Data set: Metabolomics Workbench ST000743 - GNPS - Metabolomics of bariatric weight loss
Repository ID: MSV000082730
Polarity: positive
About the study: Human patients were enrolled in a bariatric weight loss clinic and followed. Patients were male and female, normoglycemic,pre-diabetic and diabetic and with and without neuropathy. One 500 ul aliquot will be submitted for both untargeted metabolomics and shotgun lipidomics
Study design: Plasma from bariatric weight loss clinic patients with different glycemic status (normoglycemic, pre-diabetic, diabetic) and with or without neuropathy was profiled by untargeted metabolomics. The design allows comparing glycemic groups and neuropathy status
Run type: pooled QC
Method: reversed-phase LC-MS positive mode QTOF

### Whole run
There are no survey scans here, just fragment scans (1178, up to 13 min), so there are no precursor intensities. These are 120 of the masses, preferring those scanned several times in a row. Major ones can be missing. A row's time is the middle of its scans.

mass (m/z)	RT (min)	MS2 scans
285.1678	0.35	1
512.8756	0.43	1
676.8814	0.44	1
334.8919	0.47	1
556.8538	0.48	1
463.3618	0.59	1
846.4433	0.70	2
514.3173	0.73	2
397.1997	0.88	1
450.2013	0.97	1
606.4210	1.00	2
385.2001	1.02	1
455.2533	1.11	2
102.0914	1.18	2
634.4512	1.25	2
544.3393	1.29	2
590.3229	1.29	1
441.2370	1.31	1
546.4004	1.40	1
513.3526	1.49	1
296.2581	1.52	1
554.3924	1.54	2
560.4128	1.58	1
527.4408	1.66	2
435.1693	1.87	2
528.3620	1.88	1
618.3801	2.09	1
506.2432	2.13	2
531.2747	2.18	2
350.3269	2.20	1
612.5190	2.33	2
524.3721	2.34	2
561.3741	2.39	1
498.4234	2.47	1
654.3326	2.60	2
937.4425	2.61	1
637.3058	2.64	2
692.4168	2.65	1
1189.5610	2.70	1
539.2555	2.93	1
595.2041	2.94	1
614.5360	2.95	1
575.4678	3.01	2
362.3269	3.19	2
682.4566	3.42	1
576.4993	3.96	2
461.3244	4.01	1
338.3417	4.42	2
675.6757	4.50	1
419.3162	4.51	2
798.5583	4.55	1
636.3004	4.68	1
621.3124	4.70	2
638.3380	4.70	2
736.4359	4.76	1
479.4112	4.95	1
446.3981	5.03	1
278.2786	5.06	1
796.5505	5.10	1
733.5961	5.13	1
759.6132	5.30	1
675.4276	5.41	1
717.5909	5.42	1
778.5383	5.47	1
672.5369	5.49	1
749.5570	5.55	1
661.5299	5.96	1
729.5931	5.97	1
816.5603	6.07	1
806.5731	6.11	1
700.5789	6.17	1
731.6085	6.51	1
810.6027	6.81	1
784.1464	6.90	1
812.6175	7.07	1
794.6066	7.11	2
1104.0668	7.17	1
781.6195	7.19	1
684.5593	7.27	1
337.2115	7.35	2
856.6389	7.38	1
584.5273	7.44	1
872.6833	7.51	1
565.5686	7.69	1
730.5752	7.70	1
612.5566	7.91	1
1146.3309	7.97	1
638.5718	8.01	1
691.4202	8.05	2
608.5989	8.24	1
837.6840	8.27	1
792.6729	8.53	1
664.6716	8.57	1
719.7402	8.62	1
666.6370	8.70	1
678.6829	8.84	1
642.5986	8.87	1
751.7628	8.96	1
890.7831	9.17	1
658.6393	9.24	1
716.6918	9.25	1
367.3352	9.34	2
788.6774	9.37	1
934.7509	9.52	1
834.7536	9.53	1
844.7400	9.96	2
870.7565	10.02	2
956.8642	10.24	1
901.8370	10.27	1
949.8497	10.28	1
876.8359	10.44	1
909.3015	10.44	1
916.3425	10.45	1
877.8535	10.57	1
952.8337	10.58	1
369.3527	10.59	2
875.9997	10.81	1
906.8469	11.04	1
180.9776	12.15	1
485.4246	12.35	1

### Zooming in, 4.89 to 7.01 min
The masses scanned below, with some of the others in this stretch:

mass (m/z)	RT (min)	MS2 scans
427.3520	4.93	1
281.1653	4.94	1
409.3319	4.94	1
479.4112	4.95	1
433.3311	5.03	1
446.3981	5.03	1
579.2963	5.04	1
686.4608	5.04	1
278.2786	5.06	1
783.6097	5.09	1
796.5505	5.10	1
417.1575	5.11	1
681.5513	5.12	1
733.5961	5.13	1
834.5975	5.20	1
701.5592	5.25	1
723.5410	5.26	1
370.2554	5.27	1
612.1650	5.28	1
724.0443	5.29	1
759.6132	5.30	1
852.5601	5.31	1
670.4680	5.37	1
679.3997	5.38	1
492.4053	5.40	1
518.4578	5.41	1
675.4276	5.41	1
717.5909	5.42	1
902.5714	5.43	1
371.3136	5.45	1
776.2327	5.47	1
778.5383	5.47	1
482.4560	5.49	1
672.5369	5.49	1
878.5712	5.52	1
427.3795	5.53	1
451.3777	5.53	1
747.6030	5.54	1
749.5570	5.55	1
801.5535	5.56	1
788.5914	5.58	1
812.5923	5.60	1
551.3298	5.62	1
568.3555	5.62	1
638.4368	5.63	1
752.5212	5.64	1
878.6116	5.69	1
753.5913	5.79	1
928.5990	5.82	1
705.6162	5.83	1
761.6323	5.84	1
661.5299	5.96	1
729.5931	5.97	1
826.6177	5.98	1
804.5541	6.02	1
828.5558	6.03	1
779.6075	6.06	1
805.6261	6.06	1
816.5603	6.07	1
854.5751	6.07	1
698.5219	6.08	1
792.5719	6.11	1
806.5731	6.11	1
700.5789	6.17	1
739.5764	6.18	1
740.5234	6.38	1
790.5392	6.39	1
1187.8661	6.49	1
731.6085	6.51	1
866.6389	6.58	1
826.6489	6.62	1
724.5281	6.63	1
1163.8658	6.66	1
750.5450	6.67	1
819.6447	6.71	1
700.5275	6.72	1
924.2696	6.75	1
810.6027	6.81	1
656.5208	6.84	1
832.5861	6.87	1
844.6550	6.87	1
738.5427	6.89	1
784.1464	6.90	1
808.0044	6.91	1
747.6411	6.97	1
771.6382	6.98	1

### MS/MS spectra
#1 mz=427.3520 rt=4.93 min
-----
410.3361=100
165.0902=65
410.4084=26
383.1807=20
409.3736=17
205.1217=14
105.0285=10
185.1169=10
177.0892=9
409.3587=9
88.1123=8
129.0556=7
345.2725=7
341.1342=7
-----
Low-mass fragments fit 129.0556 C6H9O3+, 88.1123 C5H14N+. No formula scored well. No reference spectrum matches.

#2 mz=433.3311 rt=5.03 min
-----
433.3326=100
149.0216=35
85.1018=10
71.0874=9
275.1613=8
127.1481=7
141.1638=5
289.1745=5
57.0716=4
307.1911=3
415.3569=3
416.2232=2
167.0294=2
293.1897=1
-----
Low-mass fragments fit 141.1638 C10H21+, 127.1481 C9H19+, 85.1018 C6H13+. No formula scored well. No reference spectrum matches.

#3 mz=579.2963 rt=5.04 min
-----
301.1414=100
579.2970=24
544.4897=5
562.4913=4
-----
Tentative composition C32H44NaO8+. A better scan would help confirm this. (p = 0.86).
Peak formulas, by exact mass:
  301.1414 = C16H22NaO4+
  579.2970 = C32H44NaO8+ precursor

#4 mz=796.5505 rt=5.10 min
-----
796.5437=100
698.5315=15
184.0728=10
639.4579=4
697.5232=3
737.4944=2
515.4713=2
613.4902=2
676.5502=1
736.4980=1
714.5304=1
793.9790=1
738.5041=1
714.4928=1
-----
Tentative composition C44H79NO9P+. (p = 0.73).
Peak formulas, by exact mass:
  184.0728 = C5H15NO4P+
  639.4579 = C33H68O9P+
  676.5502 = C41H74NO6+
  737.4944 = C41H72NO8P+•
  738.5041 = C41H73NO8P+ loss of C3H6O
  796.5437 = C44H79NO9P+ precursor

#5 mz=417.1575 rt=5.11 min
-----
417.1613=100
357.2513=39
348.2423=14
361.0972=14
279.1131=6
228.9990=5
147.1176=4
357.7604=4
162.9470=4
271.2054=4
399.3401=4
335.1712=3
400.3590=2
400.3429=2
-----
Tentative composition C19H31O6P2+.

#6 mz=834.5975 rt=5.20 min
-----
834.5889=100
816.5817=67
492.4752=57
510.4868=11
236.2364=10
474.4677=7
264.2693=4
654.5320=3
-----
A weak lead: Hex2Cer 32:1;O2, C44H83NO13, [M+H]+. (p = 0.57).
Peak formulas, by exact mass:
  236.2364 = C16H30N+
  264.2693 = C18H34N+
  474.4677 = C32H60NO+
  492.4752 = C32H62NO2+
  510.4868 = C32H64NO3+
  654.5320 = C38H72NO7+
  816.5817 = C44H82NO12+ loss of H2O
  834.5889 = C44H84NO13+ precursor

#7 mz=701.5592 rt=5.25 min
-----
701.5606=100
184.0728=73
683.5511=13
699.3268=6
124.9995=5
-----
Lipid: SM 34:2;O2 (C39H77N2O6P, [M+H]+). Only the total of carbons and double bonds is known.
Peak formulas, by exact mass:
  124.9995 = C2H6O4P+
  184.0728 = C5H15NO4P+
  683.5511 = C39H76N2O5P+ loss of H2O
  701.5606 = C39H78N2O6P+ precursor

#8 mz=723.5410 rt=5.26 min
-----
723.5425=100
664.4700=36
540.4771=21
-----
Comes out with scan 7, and the two masses fit one molecule, C39H77N2O6P, as [M+H]+ there and [M+Na]+ here. A weak lead: SM 34:2;O2, C39H77N2O6P, [M+Na]+. (p = 0.55).
Peak formulas, by exact mass:
  664.4700 = C36H68NNaO6P+ loss of C3H9N
  723.5425 = C39H77N2NaO6P+ precursor

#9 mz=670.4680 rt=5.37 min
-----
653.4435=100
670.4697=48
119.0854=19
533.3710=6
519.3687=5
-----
C40H64NO7+; most likely C40H60O7 as [M+NH4]+. No structure assigned. (p = 0.79).
Peak formulas, by exact mass:
  119.0854 = C9H11+
  519.3687 = C31H51O6+
  653.4435 = C40H61O7+ loss of NH3
  670.4697 = C40H64NO7+ precursor

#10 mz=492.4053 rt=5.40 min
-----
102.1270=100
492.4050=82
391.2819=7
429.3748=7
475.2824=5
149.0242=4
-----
Tentative composition C30H54NO4+. The call may need more than this one scan. (p = 0.74).
Peak formulas, by exact mass:
  149.0242 = C8H5O3+
  391.2819 = C24H39O4+
  429.3748 = C29H49O2+ loss of CH5NO2
  492.4050 = C30H54NO4+ precursor

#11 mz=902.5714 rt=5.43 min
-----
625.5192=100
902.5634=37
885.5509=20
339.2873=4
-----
C47H85NO13P+; most likely C47H81O13P as [M+NH4]+. No structure assigned. (p = 0.82).
Peak formulas, by exact mass:
  339.2873 = C21H39O3+
  885.5509 = C47H82O13P+ loss of NH3

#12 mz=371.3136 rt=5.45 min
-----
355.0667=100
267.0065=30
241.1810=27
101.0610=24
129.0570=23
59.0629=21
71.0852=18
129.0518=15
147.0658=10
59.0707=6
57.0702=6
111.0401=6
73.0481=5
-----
Low-mass fragments fit 71.0852 C5H11+, 57.0702 C4H9+. No formula scored well. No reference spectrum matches.

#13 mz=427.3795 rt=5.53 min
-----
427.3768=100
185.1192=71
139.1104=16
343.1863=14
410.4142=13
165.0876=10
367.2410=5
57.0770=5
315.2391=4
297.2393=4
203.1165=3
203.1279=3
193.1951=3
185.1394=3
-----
Ion formula C26H51O4+; adduct and structure open. A better scan would help confirm this.

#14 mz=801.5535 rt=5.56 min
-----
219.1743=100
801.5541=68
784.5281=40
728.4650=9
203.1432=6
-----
Tentatively Irganox 3114, CC(C)(C)c1cc(Cn2c(=O)n(Cc3cc(C(C)(C)C)c(O)c(C(C)(C)C)c3)c(=O)n(Cc3cc(C(C)(C)C)c(O)c(C(C)(C)C)c3)c2=O)cc(C(C)(C)C)c1O (C48H69N3O6, [M+NH4]+). (p = 0.66). Class: Benzene and substituted derivatives.
Possible structures for C48H69N3O6 [M+NH4]+ (probability):
  Irganox 3114, CC(C)(C)c1cc(Cn2c(=O)n(Cc3cc(C(C)(C)C)c(O)c(C(C)(C)C)c3)c(=O)n(Cc3cc(C(C)(C)C)c(O)c(C(C)(C)C)c3)c2=O)cc(C(C)(C)C)c1O 0.66
  none of these 0.34
Peak formulas, by exact mass:
  203.1432 = C14H19O+
  219.1743 = C15H23O+
  728.4650 = C44H62N3O6+ loss of C4H11N
  784.5281 = C48H70N3O6+ loss of NH3
  801.5541 = C48H73N4O6+ precursor

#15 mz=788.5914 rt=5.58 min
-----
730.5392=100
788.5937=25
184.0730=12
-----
Tentative composition C42H83N3O8P+. (p = 0.58).
Possible structures for C42H82N3O8P [M+H]+ (probability):
  CCCCCCCCCCCCCCCC(=O)OCC(COP(=O)([O-])OCC[N+](C)(C)C)OC(=O)CCCCCCCCCCCCC1(CCCC)N=N1 0.14
  CCCCCCCCCCCCCCCCCC(=O)OCC(COP(=O)([O-])OCC[N+](C)(C)C)OC(=O)CCCCCCCCCCC1(CCCC)N=N1 0.05
  CCCCCCCCCCCCCCCCCC(=O)OCC(COP(=O)([O-])OCC[N+](C)(C)C)OC(=O)CCCCC1(CCCCCCCCCC)N=N1 0.03
  none of these 0.78
Peak formulas, by exact mass:
  730.5392 = C40H77NO8P+ loss of C2H6N2
  788.5937 = C42H83N3O8P+ precursor

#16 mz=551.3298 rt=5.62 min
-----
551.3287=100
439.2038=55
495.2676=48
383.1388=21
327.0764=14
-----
Tentatively bis(2,4-ditert-butylphenyl) phenyl phosphate, CC(C)(C)c1ccc(OP(=O)(Oc2ccccc2)Oc2ccc(C(C)(C)C)cc2C(C)(C)C)c(C(C)(C)C)c1 (C34H47O4P, [M+H]+). (p = 0.55).
Possible structures for C34H47O4P [M+H]+ (probability):
  bis(2,4-ditert-butylphenyl) phenyl phosphate, CC(C)(C)c1ccc(OP(=O)(Oc2ccccc2)Oc2ccc(C(C)(C)C)cc2C(C)(C)C)c(C(C)(C)C)c1 0.55
  none of these 0.45
Peak formulas, by exact mass:
  327.0764 = C18H16O4P+
  383.1388 = C22H24O4P+
  439.2038 = C26H32O4P+
  495.2676 = C30H40O4P+ loss of C4H8
  551.3287 = C34H48O4P+ precursor

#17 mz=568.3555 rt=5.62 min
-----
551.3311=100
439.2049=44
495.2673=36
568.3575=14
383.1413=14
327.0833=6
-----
Elutes with scan 16, and together they fit one molecule, C34H47O4P, as [M+H]+ there and [M+NH4]+ here. That would make the ion C34H51NO4P+.
Possible structures for C34H47O4P [M+NH4]+ (probability):
  bis(2,4-ditert-butylphenyl) phenyl phosphate, CC(C)(C)c1ccc(OP(=O)(Oc2ccccc2)Oc2ccc(C(C)(C)C)cc2C(C)(C)C)c(C(C)(C)C)c1 0.22
  CC(C)(C)c1ccc(OP(=O)(Oc2ccc(C(C)(C)C)cc2)Oc2ccc(C(C)(C)C)cc2C(C)(C)C)cc1 (in silico) 0.12
  none of these 0.66
Peak formulas, by exact mass:
  383.1413 = C22H24O4P+
  439.2049 = C26H32O4P+
  495.2673 = C30H40O4P+ loss of C4H11N
  551.3311 = C34H48O4P+ loss of NH3
  568.3575 = C34H51NO4P+ precursor

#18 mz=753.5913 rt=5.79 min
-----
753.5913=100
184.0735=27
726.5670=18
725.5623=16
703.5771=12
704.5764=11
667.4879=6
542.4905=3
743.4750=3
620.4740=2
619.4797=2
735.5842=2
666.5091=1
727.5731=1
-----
A weak lead: SM 38:4;O2, C43H81N2O6P, [M+H]+. (p = 0.53).
Peak formulas, by exact mass:
  184.0735 = C5H15NO4P+
  619.4797 = C33H68N2O6P+
  703.5771 = C39H80N2O6P+ loss of C4H2
  725.5623 = C41H78N2O6P+ loss of C2H4
  726.5670 = C41H79N2O6P+•
  735.5842 = C43H80N2O5P+ loss of H2O
  753.5913 = C43H82N2O6P+ precursor

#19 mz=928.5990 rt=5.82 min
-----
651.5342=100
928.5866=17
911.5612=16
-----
A weak lead: PI 40:6, C49H83O13P, [M+NH4]+. (p = 0.58).
Peak formulas, by exact mass:
  911.5612 = C49H84O13P+ loss of NH3
  928.5866 = C49H87NO13P+ precursor

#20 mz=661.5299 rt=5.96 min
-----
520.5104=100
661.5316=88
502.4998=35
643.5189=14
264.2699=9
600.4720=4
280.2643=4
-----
Likely the lipid PE-Cer 34:1;O2 (C36H73N2O6P, [M+H]+). (p = 0.73).
Peak formulas, by exact mass:
  264.2699 = C18H34N+
  280.2643 = C18H34NO+
  502.4998 = C34H64NO+
  520.5104 = C34H66NO2+
  600.4720 = C34H67NO5P+ loss of C2H7NO
  643.5189 = C36H72N2O5P+ loss of H2O
  661.5316 = C36H74N2O6P+ precursor

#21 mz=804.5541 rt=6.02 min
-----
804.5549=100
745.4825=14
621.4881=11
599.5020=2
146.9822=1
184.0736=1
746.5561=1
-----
C44H80NNaO8P+; most likely C44H80NO8P as [M+Na]+. No structure assigned. (p = 0.74).
Peak formulas, by exact mass:
  146.9822 = C2H5NaO4P+
  745.4825 = C41H71NaO8P+ loss of C3H9N
  804.5549 = C44H80NNaO8P+ precursor

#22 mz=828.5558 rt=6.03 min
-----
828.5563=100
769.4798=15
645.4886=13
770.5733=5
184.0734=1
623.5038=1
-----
Tentative composition C46H80NNaO8P+. (p = 0.53). Class: Glycerophospholipids.
Peak formulas, by exact mass:
  769.4798 = C43H71NaO8P+ loss of C3H9N
  828.5563 = C46H80NNaO8P+ precursor

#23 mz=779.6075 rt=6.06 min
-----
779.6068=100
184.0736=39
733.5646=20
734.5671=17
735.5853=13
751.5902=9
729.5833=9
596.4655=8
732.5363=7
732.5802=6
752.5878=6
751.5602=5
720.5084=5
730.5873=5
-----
A weak lead: SM 40:5;O2, C45H83N2O6P, [M+H]+. (p = 0.66).
Peak formulas, by exact mass:
  184.0736 = C5H15NO4P+
  596.4655 = C34H65N2O4P+•
  733.5646 = C43H78N2O5P+ loss of C2H6O
  751.5902 = C44H82NO6P+•
  752.5878 = C43H81N2O6P+•
  779.6068 = C45H84N2O6P+ precursor

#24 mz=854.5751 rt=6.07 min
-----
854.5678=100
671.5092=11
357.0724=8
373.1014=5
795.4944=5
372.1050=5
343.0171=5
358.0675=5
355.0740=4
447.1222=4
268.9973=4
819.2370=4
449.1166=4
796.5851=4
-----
Tentative composition C50H81NO8P+. The call may need more than this one scan.

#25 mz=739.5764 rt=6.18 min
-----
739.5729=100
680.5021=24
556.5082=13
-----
C40H81N2NaO6P+; most likely C40H81N2O6P as [M+Na]+. No structure assigned. (p = 0.88).
Peak formulas, by exact mass:
  680.5021 = C37H72NNaO6P+ loss of C3H9N
  739.5729 = C40H81N2NaO6P+ precursor

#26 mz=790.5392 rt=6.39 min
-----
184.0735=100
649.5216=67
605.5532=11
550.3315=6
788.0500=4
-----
Tentative composition C45H77NO8P+. (p = 0.89). Class: Glycerophospholipids.
Peak formulas, by exact mass:
  184.0735 = C5H15NO4P+
  550.3315 = C30H49NO6P+
  649.5216 = C43H69O4+

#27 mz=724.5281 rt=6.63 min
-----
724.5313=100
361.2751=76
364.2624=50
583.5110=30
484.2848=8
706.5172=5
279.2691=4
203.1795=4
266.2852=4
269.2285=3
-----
A weak lead: PE O-36:5, C41H74NO7P, [M+H]+. (p = 0.59).
Peak formulas, by exact mass:
  203.1795 = C15H23+
  266.2852 = C18H36N+
  279.2691 = C19H35O+
  361.2751 = C23H37O3+
  484.2848 = C25H43NO6P+
  583.5110 = C39H67O3+
  706.5172 = C41H73NO6P+ loss of H2O
  724.5313 = C41H75NO7P+ precursor

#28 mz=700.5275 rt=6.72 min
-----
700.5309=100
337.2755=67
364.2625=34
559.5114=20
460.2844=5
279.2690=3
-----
A weak lead: PE O-34:3, C39H74NO7P, [M+H]+. (p = 0.58).
Peak formulas, by exact mass:
  279.2690 = C19H35O+
  337.2755 = C21H37O3+
  460.2844 = C23H43NO6P+
  559.5114 = C37H67O3+
  700.5309 = C39H75NO7P+ precursor

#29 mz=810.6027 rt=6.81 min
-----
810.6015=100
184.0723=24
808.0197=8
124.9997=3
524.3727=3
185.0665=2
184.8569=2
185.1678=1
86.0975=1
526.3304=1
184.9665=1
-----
Level 3: PC 38:4 | C46H84NO8P | [M+H]+. Sum composition; the individual chains are not resolved.
Peak formulas, by exact mass:
  86.0975 = C5H12N+
  124.9997 = C2H6O4P+
  184.0723 = C5H15NO4P+
  524.3727 = C26H55NO7P+
  526.3304 = C28H49NO6P+
  810.6015 = C46H85NO8P+ precursor

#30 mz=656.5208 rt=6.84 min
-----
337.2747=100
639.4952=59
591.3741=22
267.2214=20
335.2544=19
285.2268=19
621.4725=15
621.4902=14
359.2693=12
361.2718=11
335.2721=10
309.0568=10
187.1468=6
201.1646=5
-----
Tentative composition C41H70NO5+. (p = 0.78). Class: Glycerolipids. A better scan would help confirm this.
Peak formulas, by exact mass:
  201.1646 = C15H21+
  335.2721 = C25H35+
  337.2747 = C21H37O3+
  361.2718 = C23H37O3+
  621.4902 = C41H65O4+ loss of H2O + NH3
  639.4952 = C41H67O5+ loss of NH3

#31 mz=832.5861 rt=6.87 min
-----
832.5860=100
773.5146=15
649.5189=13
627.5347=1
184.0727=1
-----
Comes out with scan 29, and the two masses fit one molecule, C46H84NO8P, as [M+H]+ there and [M+Na]+ here. So this ion is probably C46H84NNaO8P+.
Peak formulas, by exact mass:
  773.5146 = C43H75NaO8P+ loss of C3H9N
  832.5860 = C46H84NNaO8P+ precursor

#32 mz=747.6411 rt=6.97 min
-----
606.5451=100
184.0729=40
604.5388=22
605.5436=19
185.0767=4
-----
Candidate ion formulas, none certain: C42H88N2O6P+ 0.13. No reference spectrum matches.

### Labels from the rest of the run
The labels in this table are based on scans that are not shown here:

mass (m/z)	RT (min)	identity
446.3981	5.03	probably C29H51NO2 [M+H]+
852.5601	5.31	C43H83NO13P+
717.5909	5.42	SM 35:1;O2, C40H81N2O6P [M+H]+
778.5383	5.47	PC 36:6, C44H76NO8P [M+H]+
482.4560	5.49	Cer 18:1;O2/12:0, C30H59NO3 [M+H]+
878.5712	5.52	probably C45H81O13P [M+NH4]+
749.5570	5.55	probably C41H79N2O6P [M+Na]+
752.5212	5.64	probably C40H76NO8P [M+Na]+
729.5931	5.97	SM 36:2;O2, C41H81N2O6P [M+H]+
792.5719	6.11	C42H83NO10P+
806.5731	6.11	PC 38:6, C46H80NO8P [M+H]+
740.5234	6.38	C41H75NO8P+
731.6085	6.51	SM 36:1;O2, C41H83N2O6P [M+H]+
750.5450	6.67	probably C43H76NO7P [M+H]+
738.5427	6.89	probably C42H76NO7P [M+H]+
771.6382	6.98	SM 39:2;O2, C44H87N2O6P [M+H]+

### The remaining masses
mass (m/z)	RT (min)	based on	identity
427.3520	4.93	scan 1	unknown
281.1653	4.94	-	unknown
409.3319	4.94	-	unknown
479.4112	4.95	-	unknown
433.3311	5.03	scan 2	unknown
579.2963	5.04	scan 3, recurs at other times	tentatively C32H44NaO8+ (perhaps background, or a peak's tail)
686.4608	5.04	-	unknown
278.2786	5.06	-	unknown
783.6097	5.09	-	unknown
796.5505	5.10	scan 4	tentatively C44H79NO9P+
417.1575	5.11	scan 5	tentatively C19H31O6P2+
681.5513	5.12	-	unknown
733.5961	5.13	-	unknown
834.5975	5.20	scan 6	tentatively Hex2Cer 32:1;O2, C44H83NO13 [M+H]+
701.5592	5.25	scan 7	SM 34:2;O2, C39H77N2O6P [M+H]+
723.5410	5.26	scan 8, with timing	probably [M+Na]+ of the molecule that gives 701.5592 (SM 34:2;O2)
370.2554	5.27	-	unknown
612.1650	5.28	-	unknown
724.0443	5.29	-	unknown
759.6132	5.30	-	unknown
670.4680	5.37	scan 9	probably C40H60O7 [M+NH4]+
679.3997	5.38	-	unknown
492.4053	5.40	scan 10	tentatively C30H54NO4+
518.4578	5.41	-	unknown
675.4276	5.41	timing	probably [M+Na]+ of the molecule that gives 670.4680 (C40H60O7)
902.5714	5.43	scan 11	probably C47H81O13P [M+NH4]+
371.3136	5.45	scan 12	unknown
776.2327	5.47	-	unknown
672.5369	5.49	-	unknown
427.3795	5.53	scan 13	probably C26H51O4+
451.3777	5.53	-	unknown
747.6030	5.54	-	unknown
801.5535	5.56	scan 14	tentatively Irganox 3114, C48H69N3O6 [M+NH4]+, usually a lab contaminant
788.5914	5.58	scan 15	tentatively C42H83N3O8P+
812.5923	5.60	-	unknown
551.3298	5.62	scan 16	tentatively bis(2,4-ditert-butylphenyl) phenyl phosphate, C34H47O4P [M+H]+, usually a lab contaminant
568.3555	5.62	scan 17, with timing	probably [M+NH4]+ of the molecule that gives 551.3298 (tentatively bis(2,4-ditert-butylphenyl) phenyl phosphate), usually a lab contaminant
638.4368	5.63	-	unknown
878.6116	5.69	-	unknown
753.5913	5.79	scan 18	tentatively SM 38:4;O2, C43H81N2O6P [M+H]+
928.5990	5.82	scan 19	tentatively PI 40:6, C49H83O13P [M+NH4]+
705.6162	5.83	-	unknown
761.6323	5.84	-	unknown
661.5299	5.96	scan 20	likely PE-Cer 34:1;O2, C36H73N2O6P [M+H]+
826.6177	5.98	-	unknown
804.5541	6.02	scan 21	probably C44H80NO8P [M+Na]+
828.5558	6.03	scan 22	tentatively C46H80NNaO8P+
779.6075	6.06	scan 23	tentatively SM 40:5;O2, C45H83N2O6P [M+H]+
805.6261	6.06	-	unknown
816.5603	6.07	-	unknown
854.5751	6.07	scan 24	tentatively C50H81NO8P+
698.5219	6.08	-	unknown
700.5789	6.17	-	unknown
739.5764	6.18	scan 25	probably C40H81N2O6P [M+Na]+
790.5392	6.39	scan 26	tentatively C45H77NO8P+
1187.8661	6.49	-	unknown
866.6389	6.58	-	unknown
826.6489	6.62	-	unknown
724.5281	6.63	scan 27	tentatively PE O-36:5, C41H74NO7P [M+H]+
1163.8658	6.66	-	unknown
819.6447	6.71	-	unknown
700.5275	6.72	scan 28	tentatively PE O-34:3, C39H74NO7P [M+H]+
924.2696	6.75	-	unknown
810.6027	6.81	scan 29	PC 38:4, C46H84NO8P [M+H]+
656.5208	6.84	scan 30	tentatively C41H70NO5+
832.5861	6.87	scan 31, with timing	probably [M+Na]+ of the molecule that gives 810.6027 (PC 38:4)
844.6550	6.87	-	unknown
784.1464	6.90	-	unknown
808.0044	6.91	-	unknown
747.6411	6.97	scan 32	unknown

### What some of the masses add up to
- At 5.25 min, 2 masses probably come from one molecule, SM 34:2;O2 (C39H77N2O6P): 701.5592 [M+H]+ and 723.5410 [M+Na]+.
- At 5.37 min, 2 masses probably come from one molecule, C40H60O7: 670.4680 [M+NH4]+ and 675.4276 [M+Na]+.
- At 5.62 min, 2 masses probably come from one molecule, tentatively bis(2,4-ditert-butylphenyl) phenyl phosphate (C34H47O4P), usually a lab contaminant: 551.3298 [M+H]+ and 568.3555 [M+NH4]+.
- At 6.81 min, 2 masses probably come from one molecule, PC 38:4 (C46H84NO8P): 810.6027 [M+H]+ and 832.5861 [M+Na]+.